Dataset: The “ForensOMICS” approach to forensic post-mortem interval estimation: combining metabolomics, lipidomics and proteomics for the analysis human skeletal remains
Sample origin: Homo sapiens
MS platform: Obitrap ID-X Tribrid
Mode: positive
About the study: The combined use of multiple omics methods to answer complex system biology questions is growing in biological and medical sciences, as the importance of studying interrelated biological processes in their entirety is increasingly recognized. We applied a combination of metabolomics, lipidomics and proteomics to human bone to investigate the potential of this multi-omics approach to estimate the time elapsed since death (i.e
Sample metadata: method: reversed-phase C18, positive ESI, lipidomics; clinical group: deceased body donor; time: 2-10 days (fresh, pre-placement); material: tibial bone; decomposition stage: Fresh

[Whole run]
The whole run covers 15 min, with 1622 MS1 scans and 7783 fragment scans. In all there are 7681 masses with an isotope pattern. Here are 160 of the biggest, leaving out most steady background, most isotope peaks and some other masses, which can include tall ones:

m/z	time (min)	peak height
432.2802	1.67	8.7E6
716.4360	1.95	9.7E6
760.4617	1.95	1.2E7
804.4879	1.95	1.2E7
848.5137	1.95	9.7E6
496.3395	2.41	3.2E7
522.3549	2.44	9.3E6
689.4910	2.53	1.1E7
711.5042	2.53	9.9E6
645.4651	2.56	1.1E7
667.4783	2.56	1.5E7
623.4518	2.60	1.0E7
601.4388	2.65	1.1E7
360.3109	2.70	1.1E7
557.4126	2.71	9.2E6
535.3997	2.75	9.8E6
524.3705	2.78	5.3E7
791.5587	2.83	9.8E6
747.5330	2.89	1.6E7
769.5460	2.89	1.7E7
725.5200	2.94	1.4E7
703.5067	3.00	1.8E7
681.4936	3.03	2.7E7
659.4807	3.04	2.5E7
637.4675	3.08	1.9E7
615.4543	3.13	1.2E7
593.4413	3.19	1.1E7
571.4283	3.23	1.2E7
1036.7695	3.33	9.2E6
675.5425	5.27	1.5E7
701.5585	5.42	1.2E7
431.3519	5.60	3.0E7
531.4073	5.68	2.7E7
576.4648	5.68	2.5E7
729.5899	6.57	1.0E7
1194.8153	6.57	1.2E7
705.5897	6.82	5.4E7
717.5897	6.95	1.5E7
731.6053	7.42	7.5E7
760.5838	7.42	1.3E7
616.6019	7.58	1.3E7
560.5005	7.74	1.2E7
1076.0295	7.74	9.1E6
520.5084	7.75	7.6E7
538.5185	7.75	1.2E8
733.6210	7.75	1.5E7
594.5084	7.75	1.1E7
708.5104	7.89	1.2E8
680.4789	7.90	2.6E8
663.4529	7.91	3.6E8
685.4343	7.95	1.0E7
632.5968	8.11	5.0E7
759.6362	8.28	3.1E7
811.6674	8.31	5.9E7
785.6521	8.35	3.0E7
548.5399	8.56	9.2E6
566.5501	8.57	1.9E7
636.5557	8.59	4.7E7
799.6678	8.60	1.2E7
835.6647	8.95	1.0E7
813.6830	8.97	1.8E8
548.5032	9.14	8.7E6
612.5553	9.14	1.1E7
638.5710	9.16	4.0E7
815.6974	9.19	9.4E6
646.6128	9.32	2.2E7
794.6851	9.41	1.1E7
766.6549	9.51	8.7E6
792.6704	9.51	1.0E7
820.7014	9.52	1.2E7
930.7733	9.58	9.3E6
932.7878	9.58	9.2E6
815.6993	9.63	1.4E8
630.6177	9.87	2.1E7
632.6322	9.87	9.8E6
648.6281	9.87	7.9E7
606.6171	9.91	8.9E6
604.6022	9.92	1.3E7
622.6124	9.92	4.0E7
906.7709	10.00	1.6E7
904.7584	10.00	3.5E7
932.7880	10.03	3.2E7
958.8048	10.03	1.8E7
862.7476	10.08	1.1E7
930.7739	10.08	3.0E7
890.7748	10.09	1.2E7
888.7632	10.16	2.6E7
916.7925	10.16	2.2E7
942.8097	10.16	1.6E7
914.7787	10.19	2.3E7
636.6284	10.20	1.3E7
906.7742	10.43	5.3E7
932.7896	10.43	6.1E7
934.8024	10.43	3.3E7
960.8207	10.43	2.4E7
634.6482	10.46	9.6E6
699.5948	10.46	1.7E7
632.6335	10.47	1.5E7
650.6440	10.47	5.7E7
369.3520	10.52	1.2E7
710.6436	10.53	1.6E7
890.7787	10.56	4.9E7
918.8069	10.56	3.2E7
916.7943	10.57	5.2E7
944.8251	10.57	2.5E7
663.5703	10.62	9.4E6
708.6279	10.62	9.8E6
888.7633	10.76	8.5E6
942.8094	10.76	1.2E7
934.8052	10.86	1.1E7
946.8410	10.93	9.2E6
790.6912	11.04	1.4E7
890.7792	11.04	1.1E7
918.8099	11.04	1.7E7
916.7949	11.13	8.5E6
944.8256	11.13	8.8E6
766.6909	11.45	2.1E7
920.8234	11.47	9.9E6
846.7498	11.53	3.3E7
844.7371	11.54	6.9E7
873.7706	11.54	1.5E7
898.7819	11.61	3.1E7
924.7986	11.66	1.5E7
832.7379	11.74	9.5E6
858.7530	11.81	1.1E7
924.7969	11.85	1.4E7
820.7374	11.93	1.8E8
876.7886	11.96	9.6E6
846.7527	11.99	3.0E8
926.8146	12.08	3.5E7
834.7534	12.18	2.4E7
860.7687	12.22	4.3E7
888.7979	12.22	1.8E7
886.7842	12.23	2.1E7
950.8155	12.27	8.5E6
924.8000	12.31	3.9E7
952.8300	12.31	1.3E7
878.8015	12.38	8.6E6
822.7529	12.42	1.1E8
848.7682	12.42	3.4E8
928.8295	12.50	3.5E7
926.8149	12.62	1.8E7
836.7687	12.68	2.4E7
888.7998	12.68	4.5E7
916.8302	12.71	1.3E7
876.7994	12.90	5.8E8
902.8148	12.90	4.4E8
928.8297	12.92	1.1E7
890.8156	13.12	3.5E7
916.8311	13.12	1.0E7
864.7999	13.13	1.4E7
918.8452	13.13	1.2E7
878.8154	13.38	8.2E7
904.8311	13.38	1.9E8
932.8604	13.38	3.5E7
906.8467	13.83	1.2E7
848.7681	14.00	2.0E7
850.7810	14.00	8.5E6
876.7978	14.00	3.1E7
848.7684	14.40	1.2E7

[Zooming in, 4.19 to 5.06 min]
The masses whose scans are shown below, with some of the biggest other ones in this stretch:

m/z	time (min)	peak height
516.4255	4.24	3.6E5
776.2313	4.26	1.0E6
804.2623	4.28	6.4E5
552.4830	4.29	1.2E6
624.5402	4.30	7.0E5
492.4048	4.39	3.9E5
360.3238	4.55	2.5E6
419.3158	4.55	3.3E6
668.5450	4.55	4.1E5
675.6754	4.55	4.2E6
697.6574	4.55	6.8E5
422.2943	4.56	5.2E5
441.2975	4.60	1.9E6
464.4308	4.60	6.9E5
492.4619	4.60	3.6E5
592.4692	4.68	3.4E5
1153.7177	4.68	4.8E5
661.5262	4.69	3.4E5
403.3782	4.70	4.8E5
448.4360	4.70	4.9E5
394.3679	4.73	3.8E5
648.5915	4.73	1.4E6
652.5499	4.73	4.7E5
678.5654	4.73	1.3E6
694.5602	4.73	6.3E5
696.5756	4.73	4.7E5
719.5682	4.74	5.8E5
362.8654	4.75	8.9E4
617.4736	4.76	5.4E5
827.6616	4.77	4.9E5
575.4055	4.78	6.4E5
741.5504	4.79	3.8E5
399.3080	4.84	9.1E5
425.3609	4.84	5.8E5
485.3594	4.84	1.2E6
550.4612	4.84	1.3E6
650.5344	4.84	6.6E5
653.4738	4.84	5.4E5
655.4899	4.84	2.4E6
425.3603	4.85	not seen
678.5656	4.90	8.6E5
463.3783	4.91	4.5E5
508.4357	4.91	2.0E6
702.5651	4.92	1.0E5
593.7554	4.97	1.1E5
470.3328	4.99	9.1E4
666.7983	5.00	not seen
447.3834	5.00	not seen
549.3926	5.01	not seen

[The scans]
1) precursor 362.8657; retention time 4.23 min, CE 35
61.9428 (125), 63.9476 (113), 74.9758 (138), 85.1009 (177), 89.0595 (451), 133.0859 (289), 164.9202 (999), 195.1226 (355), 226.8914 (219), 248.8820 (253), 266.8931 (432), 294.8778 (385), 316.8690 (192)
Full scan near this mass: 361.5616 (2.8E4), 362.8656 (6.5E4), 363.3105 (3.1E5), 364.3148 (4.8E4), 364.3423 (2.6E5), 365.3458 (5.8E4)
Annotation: Likely inorganic or metal-containing ion. The spectrum may be mixed.

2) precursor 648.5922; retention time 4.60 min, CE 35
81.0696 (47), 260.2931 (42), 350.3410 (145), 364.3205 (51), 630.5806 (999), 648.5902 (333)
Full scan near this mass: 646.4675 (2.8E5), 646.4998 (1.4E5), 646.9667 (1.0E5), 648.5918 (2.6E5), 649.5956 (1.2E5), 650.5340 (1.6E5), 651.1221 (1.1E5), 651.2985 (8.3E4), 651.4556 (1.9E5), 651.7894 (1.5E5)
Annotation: C41H78NO4+; most likely C41H77NO4 as [M+H]+. No structure assigned.
Peaks: 81.0696 C6H9+; 350.3410 C23H44NO+; 364.3205 C23H42NO2+; 630.5806 C41H76NO3+ loss of H2O; 648.5902 C41H78NO4+ precursor

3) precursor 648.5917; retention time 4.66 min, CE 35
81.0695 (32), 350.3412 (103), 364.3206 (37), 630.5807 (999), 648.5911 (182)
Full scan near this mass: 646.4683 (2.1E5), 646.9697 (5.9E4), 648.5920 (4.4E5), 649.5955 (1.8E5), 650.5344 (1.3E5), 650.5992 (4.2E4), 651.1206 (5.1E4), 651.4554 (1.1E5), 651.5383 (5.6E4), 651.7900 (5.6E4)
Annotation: C41H78NO4+; most likely C41H77NO4 as [M+H]+. No structure assigned.
Peaks: 350.3412 C23H44NO+; 630.5807 C41H76NO3+ loss of H2O; 648.5911 C41H78NO4+ precursor

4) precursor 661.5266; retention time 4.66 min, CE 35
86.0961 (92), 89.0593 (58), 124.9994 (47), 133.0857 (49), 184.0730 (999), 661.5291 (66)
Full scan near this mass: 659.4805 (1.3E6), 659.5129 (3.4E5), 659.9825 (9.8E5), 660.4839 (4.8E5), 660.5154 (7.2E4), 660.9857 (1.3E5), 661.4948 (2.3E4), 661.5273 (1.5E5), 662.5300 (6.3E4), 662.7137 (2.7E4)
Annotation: C36H74N2O6P+; most likely C36H73N2O6P as [M+H]+. No structure assigned. Class: Sphingolipids.
Peaks: 86.0961 C5H12N+; 124.9994 C2H6O4P+; 184.0730 C5H15NO4P+; 661.5291 C36H74N2O6P+ precursor

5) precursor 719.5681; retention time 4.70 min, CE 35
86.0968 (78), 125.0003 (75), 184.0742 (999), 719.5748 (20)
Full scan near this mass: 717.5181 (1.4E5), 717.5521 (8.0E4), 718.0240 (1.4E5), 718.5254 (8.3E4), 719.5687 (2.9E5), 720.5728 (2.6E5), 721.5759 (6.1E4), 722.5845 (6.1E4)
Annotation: C39H80N2O7P+; most likely C39H79N2O7P as [M+H]+. No structure assigned.
Peaks: 86.0968 C5H12N+; 125.0003 C2H6O4P+; 719.5748 C39H80N2O7P+ precursor

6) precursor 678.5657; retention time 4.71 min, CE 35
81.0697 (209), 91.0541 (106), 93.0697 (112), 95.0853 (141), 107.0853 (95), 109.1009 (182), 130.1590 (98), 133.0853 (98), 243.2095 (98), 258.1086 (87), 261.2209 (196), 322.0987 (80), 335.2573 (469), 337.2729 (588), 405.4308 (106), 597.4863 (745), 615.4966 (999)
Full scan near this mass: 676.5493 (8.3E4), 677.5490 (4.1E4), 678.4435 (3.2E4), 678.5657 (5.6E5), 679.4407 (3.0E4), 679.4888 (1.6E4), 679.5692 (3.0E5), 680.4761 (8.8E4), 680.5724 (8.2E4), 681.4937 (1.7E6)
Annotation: The ion is C41H76NO6+. Class: Glycerolipids.
Peaks: 81.0697 C6H9+; 91.0541 C7H7+; 93.0697 C7H9+; 95.0853 C7H11+; 107.0853 C8H11+; 109.1009 C8H13+; 243.2095 C18H27+; 261.2209 C18H29O+; 335.2573 C21H35O3+; 337.2729 C21H37O3+; 597.4863 C39H65O4+; 615.4966 C39H67O5+

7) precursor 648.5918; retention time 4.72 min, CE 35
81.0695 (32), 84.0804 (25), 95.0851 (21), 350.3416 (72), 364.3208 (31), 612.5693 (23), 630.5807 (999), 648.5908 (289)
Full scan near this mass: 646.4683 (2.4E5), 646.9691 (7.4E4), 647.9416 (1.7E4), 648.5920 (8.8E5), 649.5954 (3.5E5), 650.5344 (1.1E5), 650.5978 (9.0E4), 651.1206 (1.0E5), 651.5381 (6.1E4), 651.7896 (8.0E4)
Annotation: C41H78NO4+; most likely C41H77NO4 as [M+H]+. No structure assigned.
Peaks: 350.3416 C23H44NO+; 630.5807 C41H76NO3+ loss of H2O; 648.5908 C41H78NO4+ precursor

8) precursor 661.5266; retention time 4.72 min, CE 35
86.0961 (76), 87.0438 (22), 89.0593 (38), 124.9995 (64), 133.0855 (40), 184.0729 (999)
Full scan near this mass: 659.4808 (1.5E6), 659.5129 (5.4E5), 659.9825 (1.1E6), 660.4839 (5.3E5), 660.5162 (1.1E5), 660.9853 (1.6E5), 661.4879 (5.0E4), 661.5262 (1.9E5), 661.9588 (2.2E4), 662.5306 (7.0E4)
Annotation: C36H74N2O6P+; most likely C36H73N2O6P as [M+H]+. No structure assigned.
Peaks: 86.0961 C5H12N+; 124.9995 C2H6O4P+; 184.0729 C5H15NO4P+

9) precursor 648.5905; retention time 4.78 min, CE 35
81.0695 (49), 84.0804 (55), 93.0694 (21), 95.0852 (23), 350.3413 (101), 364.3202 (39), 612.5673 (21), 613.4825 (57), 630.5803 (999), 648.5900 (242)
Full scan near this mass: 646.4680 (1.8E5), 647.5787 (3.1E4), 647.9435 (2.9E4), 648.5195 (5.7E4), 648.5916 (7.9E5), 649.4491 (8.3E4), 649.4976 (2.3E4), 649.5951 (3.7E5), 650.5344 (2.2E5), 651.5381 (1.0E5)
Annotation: C41H78NO4+; most likely C41H77NO4 as [M+H]+. No structure assigned.
Peaks: 81.0695 C6H9+; 84.0804 C5H10N+; 350.3413 C23H44NO+; 630.5803 C41H76NO3+ loss of H2O; 648.5900 C41H78NO4+ precursor

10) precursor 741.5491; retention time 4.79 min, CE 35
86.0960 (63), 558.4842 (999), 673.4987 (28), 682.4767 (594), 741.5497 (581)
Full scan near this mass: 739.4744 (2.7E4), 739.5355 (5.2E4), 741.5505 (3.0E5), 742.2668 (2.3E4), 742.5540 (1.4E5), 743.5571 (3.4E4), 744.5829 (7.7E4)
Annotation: Comes out with scan 5, and together they fit one molecule, C39H79N2O7P, as [M+H]+ there and [M+Na]+ here. That would make the ion C39H79N2NaO7P+.
Peaks: 86.0960 C5H12N+; 682.4767 C36H70NNaO7P+ loss of C3H9N; 741.5497 C39H79N2NaO7P+ precursor

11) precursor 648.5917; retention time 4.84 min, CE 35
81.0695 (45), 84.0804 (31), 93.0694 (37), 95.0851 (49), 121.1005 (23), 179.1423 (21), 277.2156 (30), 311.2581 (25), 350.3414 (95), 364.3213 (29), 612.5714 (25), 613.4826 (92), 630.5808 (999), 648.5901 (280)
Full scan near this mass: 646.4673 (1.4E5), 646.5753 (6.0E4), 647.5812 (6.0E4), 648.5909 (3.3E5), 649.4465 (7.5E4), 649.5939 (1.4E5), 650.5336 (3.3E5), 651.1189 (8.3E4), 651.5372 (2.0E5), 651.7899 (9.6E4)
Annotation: C41H78NO4+; most likely C41H77NO4 as [M+H]+. No structure assigned.
Peaks: 81.0695 C6H9+; 95.0851 C7H11+; 350.3414 C23H44NO+; 630.5808 C41H76NO3+ loss of H2O; 648.5901 C41H78NO4+ precursor

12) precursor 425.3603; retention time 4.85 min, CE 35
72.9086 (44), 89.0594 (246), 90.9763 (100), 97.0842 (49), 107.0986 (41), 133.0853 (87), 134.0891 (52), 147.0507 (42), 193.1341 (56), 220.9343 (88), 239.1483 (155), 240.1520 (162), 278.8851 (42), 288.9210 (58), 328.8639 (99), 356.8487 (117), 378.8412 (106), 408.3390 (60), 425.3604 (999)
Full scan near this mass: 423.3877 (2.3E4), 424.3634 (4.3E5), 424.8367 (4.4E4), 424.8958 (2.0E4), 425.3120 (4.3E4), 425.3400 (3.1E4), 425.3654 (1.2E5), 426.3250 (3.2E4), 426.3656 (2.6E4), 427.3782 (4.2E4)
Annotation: By mass alone: 89.0594 C4H9O2+.

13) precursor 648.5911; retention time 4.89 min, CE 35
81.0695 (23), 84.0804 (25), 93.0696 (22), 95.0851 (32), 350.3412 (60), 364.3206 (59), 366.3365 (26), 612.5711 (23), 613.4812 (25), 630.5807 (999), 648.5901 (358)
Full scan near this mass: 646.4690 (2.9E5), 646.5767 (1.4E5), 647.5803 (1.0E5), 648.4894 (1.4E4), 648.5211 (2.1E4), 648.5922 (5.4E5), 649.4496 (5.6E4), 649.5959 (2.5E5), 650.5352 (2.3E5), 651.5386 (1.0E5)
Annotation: C41H78NO4+; most likely C41H77NO4 as [M+H]+. No structure assigned.
Peaks: 350.3412 C23H44NO+; 364.3206 C23H42NO2+; 630.5807 C41H76NO3+ loss of H2O; 648.5901 C41H78NO4+ precursor

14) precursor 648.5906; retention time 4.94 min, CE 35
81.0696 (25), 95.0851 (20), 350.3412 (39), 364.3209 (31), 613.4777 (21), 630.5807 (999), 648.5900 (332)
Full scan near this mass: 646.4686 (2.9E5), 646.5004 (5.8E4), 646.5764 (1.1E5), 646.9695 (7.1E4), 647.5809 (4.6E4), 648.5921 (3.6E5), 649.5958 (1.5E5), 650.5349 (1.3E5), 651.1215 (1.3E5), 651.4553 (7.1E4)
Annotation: C41H78NO4+; most likely C41H77NO4 as [M+H]+. No structure assigned.
Peaks: 630.5807 C41H76NO3+ loss of H2O; 648.5900 C41H78NO4+ precursor

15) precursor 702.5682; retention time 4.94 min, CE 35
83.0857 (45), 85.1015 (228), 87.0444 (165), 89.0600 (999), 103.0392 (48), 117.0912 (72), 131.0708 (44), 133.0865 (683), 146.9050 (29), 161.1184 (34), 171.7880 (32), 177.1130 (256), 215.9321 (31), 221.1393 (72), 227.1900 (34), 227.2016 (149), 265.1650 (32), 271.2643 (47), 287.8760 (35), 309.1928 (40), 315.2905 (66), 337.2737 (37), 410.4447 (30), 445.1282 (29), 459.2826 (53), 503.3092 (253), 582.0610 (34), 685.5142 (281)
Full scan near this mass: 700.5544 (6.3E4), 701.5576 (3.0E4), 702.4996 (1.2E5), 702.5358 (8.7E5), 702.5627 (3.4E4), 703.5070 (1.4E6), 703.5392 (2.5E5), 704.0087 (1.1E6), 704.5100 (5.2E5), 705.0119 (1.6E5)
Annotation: By mass alone: 117.0912 C6H13O2+, 89.0600 C4H9O2+, 87.0444 C4H7O2+, 85.1015 C6H13+. The spectrum may be mixed.

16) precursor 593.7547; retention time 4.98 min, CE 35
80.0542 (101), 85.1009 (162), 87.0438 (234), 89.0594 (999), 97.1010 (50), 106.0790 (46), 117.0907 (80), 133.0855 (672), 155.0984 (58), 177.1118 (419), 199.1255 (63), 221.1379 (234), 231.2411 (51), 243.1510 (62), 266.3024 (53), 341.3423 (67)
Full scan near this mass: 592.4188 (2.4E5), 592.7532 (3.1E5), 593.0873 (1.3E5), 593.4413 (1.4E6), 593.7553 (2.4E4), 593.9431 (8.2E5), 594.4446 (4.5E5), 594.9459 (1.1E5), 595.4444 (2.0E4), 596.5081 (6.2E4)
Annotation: By mass alone: 117.0907 C6H13O2+, 97.1010 C7H13+, 89.0594 C4H9O2+, 87.0438 C4H7O2+, 85.1009 C6H13+. The spectrum may be mixed.

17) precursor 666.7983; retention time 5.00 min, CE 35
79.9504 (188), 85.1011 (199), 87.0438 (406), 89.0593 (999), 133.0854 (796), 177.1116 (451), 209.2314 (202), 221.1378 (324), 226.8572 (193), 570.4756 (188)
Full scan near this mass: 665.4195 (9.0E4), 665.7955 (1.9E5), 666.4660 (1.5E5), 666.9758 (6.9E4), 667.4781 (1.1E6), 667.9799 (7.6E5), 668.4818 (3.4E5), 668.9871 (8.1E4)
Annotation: By mass alone: 89.0593 C4H9O2+, 87.0438 C4H7O2+, 85.1011 C6H13+.

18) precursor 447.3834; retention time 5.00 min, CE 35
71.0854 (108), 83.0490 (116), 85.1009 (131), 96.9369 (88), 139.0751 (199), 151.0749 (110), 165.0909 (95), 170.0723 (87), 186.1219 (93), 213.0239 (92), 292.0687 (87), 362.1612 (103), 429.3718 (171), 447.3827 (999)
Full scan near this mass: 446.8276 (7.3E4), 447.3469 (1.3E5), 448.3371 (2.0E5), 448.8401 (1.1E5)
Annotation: Ion formula probably C29H51O3+.
Peaks: 71.0854 C5H11+; 83.0490 C5H7O+; 85.1009 C6H13+; 139.0751 C8H11O2+; 151.0749 C9H11O2+; 165.0909 C10H13O2+; 429.3718 C29H49O2+ loss of H2O; 447.3827 C29H51O3+ precursor

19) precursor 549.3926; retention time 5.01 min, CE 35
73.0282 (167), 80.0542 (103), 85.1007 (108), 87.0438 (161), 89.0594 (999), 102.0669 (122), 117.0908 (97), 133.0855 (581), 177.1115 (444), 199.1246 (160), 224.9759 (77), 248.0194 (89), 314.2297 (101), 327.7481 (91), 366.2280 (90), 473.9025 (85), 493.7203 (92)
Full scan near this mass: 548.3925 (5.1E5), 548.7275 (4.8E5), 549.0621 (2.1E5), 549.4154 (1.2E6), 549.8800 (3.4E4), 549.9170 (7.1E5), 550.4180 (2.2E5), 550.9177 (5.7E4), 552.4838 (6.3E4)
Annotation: By mass alone: 117.0908 C6H13O2+, 89.0594 C4H9O2+, 87.0438 C4H7O2+, 85.1007 C6H13+, 73.0282 C3H5O2+.

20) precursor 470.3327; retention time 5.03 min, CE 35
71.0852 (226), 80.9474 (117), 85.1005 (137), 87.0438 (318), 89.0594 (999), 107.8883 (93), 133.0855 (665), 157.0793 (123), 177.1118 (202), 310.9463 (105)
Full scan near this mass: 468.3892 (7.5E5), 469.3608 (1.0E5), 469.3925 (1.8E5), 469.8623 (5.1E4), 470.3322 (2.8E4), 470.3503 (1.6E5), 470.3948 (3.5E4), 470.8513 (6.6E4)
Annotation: Ion formula probably C22H48NO9+. The spectrum may be mixed.
Chance of each structure for C22H44O9 [M+NH4]+: CCCCCCOCCOCCOCCOCCOCCOCCOCCOC(C)=O: 13%; CCCCCCOCCOCCOCCOCCOCCOCCOCCC(=O)OC: 7%; not listed: 80%
Peaks: 71.0852 C5H11+; 85.1005 C6H13+; 87.0438 C4H7O2+; 89.0594 C4H9O2+; 177.1118 C8H17O4+

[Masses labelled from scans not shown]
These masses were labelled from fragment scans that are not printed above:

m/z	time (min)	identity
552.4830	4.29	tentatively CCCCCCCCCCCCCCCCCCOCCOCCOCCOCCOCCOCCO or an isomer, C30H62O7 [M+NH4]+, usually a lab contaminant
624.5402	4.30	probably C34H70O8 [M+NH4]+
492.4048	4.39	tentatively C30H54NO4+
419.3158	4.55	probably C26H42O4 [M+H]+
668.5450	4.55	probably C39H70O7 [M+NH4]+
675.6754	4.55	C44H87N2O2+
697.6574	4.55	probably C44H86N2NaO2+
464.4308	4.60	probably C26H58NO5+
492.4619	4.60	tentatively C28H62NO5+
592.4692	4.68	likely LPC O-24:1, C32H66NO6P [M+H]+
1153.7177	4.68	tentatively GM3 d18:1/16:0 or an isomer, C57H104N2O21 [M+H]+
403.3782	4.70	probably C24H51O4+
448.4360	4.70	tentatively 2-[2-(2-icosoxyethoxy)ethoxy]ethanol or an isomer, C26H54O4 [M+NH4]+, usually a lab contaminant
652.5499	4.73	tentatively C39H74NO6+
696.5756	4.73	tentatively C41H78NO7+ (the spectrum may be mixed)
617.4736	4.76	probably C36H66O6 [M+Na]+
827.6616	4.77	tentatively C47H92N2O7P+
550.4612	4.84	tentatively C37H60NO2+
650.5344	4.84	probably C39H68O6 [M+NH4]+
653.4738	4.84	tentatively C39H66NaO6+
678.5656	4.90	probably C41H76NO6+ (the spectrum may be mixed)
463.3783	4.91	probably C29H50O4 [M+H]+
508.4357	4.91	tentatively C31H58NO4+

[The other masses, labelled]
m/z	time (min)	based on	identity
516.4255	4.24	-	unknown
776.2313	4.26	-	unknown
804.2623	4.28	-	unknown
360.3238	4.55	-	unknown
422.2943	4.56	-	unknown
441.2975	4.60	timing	probably [M+Na]+ of the molecule that gives 419.3158 (C26H42O4)
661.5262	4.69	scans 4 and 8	probably C36H73N2O6P [M+H]+
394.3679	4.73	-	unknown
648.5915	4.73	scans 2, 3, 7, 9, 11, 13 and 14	probably C41H77NO4 [M+H]+
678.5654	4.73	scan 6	C41H76NO6+
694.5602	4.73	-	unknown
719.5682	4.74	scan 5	probably C39H79N2O7P [M+H]+
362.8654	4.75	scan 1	probably an inorganic or metal-containing ion
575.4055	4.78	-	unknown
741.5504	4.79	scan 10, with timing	probably [M+Na]+ of the molecule that gives 719.5682 (C39H79N2O7P)
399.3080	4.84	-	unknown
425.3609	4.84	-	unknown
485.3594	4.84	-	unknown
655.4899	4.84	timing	probably [M+Na]+ of the molecule that gives 650.5344 (C39H68O6)
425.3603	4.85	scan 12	unknown
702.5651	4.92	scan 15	unknown
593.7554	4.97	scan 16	unknown
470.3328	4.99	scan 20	tentatively C22H48NO9+ (the spectrum may be mixed)
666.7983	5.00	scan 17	unknown
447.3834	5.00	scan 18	tentatively C29H51O3+ (not in the survey scan, so doubtful)
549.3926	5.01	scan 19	unknown

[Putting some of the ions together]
- At 4.55 min, 2 masses probably come from one molecule, C26H42O4: 419.3158 [M+H]+ and 441.2975 [M+Na]+.
- At 4.74 min, 2 masses probably come from one molecule, C39H79N2O7P: 719.5682 [M+H]+ and 741.5504 [M+Na]+.
- At 4.84 min, 2 masses probably come from one molecule, C39H68O6: 650.5344 [M+NH4]+ and 655.4899 [M+Na]+.